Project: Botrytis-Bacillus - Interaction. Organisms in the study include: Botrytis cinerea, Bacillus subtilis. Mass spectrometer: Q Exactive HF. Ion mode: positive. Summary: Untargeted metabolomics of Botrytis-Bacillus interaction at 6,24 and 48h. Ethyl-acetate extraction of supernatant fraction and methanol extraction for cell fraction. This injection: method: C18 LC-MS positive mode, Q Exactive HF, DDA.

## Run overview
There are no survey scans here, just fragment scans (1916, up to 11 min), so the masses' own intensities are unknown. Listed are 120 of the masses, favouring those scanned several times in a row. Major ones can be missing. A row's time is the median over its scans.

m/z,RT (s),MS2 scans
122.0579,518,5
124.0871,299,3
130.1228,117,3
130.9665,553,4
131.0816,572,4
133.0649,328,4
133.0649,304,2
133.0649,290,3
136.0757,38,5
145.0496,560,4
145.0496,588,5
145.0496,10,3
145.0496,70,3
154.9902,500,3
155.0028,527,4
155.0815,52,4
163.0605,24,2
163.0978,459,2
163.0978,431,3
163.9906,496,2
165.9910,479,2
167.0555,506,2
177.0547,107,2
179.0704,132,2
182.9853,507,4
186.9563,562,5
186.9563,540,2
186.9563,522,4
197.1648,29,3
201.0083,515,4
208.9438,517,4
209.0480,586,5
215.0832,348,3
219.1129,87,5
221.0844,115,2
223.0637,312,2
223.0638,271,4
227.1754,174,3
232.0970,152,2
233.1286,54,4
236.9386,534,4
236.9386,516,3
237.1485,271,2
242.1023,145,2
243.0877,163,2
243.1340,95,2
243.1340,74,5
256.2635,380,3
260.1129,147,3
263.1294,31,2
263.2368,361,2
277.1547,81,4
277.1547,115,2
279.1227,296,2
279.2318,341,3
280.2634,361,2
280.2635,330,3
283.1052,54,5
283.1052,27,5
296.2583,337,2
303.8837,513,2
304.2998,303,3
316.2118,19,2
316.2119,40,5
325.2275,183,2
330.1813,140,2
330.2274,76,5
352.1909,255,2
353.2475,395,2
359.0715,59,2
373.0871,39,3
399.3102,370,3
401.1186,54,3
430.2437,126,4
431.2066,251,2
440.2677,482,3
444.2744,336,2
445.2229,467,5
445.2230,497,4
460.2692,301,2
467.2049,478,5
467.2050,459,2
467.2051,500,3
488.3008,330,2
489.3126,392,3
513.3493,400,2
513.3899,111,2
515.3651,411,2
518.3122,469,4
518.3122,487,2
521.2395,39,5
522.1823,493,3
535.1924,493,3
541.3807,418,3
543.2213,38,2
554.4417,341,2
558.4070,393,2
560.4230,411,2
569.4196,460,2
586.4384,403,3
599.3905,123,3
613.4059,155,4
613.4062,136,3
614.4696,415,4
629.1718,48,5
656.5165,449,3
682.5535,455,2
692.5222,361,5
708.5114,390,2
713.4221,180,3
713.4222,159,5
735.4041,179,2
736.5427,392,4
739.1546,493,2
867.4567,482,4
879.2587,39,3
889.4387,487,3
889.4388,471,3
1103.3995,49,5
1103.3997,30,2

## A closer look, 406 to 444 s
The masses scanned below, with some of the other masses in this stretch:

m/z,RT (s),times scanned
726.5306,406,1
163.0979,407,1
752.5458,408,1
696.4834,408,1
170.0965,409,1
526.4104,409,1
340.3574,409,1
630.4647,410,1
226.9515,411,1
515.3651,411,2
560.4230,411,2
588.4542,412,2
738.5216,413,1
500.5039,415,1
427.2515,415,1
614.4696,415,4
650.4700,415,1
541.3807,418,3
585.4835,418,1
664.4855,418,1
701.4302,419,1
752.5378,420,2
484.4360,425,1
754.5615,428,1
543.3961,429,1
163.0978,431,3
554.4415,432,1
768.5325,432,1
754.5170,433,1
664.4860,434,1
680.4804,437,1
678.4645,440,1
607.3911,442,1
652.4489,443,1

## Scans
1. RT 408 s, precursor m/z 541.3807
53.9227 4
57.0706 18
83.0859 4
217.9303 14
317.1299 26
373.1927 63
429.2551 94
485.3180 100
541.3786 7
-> Tentative composition C34H54O3P+. Confidence 0.51. Likely class: Benzene and substituted derivatives.

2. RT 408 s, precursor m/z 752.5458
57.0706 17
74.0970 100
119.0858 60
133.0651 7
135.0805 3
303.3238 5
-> Tentative formulas, best first: C46H74NO7+, score 0.65. The first would be C46H73NO7 as [M+H]+. By mass alone: 119.0858 C9H11+, 74.0970 C4H12N+.

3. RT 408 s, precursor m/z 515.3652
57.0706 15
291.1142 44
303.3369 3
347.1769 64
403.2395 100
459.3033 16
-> C32H52O3P+; most likely C32H51O3P as [M+H]+. No structure assigned. Confidence 0.89. Likely class: Benzene and substituted derivatives.
Structure candidates for C32H51O3P [M+H]+, most likely first: Irgafos 38, CCOP(Oc1c(C)cc(C(C)(C)C)cc1C(C)(C)C)Oc1c(C)cc(C(C)(C)C)cc1C(C)(C)C: 0.21; CCCCOP(Oc1ccc(C(C)(C)C)cc1C(C)(C)C)Oc1ccc(C(C)(C)C)cc1C(C)(C)C (in silico): 0.07; tert-butyl bis(2,4-ditert-butylphenyl) phosphite, CC(C)(C)OP(Oc1ccc(C(C)(C)C)cc1C(C)(C)C)Oc1ccc(C(C)(C)C)cc1C(C)(C)C: 0.07; not listed: 0.65

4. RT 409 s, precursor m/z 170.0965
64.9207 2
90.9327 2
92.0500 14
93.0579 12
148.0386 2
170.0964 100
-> Composition C12H12N+; not identified further. Confidence 1.00. Likely class: Benzene and substituted derivatives.

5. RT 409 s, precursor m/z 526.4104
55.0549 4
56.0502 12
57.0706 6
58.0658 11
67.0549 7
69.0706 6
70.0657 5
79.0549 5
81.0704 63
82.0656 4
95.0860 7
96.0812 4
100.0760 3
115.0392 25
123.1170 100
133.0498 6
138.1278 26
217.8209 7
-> Tentative composition C30H56NO6+. Confidence 0.50.

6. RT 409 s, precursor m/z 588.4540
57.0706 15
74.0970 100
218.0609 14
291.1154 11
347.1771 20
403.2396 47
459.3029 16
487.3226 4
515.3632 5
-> Tentative formulas, best first: C36H63NO3P+, score 0.17. By mass alone: 74.0970 C4H12N+.

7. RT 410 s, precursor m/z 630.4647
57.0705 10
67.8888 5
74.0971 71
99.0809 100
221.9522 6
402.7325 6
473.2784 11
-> Tentative formulas, best first: C38H65NO4P+, score 0.27. By mass alone: 99.0809 C6H11O+, 74.0971 C4H12N+, 57.0705 C4H9+.

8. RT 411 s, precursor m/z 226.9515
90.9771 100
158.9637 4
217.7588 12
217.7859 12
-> Likely salt cluster ion. Confidence 0.65.

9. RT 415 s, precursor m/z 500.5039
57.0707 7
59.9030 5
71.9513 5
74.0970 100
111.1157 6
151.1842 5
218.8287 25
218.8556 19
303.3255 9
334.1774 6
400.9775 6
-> Tentative composition C31H66NO3+. Confidence 0.73.
Structure candidates, most likely first: dodecyl 12-methoxyoctadecanoate, CCCCCCCCCCCCOC(=O)CCCCCCCCCCC(CCCCCC)OC as [M+NH4]+: 0.11; 17,17-diheptoxyheptadec-3-en-1-ol, CCCCCCCOC(CCCCCCCCCCCCC=CCCO)OCCCCCCC as [M+NH4]+: 0.06; 3-(tert-butylamino)-2,3-didodecoxypropan-1-ol, CCCCCCCCCCCCOC(CO)C(NC(C)(C)C)OCCCCCCCCCCCC as [M+H]+: 0.04; 9-hydroxyoctadecyl 3-butylnonanoate, CCCCCCCCCC(O)CCCCCCCCOC(=O)CC(CCCC)CCCCCC as [M+NH4]+: 0.04; not listed: 0.75

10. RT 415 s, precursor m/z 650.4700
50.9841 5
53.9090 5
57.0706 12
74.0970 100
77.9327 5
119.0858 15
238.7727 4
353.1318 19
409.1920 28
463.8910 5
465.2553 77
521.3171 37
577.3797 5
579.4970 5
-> By mass alone: 119.0858 C9H11+, 74.0970 C4H12N+.

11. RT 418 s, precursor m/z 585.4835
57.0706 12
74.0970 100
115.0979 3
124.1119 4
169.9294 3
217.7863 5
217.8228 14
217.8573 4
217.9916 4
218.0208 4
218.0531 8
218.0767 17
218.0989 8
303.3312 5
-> Tentative formulas, best first: C33H65N2O6+, score 0.16. By mass alone: 74.0970 C4H12N+.

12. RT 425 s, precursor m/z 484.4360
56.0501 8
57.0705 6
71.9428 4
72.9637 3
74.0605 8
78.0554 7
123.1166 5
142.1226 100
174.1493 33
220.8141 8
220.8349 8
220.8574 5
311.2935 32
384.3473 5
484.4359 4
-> Tentative composition C29H58NO4+. Confidence 0.82. Likely class: Fatty Acyls.

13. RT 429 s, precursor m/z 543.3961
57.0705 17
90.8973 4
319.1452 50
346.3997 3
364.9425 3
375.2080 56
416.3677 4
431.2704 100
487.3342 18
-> Tentative composition C34H56O3P+.

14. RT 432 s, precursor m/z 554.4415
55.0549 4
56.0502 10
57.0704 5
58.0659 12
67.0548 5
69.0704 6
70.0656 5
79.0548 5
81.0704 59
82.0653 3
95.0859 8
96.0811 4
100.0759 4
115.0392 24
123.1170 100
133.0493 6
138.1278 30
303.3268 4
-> Tentative composition C32H60NO6+. Confidence 0.76.

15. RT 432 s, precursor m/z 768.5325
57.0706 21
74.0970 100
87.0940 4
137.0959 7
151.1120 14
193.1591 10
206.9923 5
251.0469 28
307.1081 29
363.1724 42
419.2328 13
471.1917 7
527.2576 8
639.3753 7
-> By mass alone: 151.1120 C10H15O+, 137.0959 C9H13O+, 74.0970 C4H12N+.

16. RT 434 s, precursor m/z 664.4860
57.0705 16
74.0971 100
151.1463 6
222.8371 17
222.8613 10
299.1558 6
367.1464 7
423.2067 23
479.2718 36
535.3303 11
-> Tentative composition C42H67NO3P+. Confidence 0.57.

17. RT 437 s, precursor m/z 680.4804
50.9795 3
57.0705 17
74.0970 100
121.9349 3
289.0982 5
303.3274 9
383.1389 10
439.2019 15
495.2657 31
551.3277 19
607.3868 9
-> Tentative composition C42H67NO4P+. Confidence 0.66.

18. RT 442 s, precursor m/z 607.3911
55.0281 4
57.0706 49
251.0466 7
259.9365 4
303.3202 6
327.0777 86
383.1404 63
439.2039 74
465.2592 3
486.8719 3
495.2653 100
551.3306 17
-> C38H56O4P+; most likely C38H55O4P as [M+H]+. No structure assigned. Confidence 0.97. Likely class: Organic phosphoric acids and derivatives.
Structure candidates for C38H55O4P [M+H]+, most likely first: CC(C)(C)c1ccc(OP(=O)(Oc2ccc(C(C)(C)C)cc2C(C)(C)C)Oc2ccc(C(C)(C)C)cc2C(C)(C)C)cc1 (in silico): 0.15; (2-tert-butylphenyl) bis(2,4-ditert-butylphenyl) phosphate, CC(C)(C)c1ccc(OP(=O)(Oc2ccccc2C(C)(C)C)Oc2ccc(C(C)(C)C)cc2C(C)(C)C)c(C(C)(C)C)c1: 0.14; not listed: 0.71

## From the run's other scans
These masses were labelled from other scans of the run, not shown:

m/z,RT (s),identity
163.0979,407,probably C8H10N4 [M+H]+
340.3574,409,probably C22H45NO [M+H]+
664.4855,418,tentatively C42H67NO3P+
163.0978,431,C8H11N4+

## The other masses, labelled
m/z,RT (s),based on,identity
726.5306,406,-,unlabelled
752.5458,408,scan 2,unlabelled
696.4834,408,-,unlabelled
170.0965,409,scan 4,C12H12N+
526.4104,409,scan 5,tentatively C30H56NO6+
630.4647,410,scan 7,unlabelled
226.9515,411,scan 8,probably a salt cluster ion
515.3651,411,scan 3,probably C32H51O3P [M+H]+
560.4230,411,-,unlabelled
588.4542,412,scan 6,unlabelled
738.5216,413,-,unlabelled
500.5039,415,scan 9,tentatively C31H66NO3+
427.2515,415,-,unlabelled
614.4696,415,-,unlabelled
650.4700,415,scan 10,unlabelled
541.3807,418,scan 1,tentatively C34H54O3P+
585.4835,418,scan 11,unlabelled
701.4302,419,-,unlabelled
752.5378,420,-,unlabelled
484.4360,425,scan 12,tentatively C29H58NO4+
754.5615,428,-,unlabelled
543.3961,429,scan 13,tentatively C34H56O3P+
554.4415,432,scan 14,tentatively C32H60NO6+
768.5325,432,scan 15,unlabelled
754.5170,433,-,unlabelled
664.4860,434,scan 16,tentatively C42H67NO3P+
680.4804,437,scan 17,tentatively C42H67NO4P+
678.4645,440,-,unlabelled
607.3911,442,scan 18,probably C38H55O4P [M+H]+
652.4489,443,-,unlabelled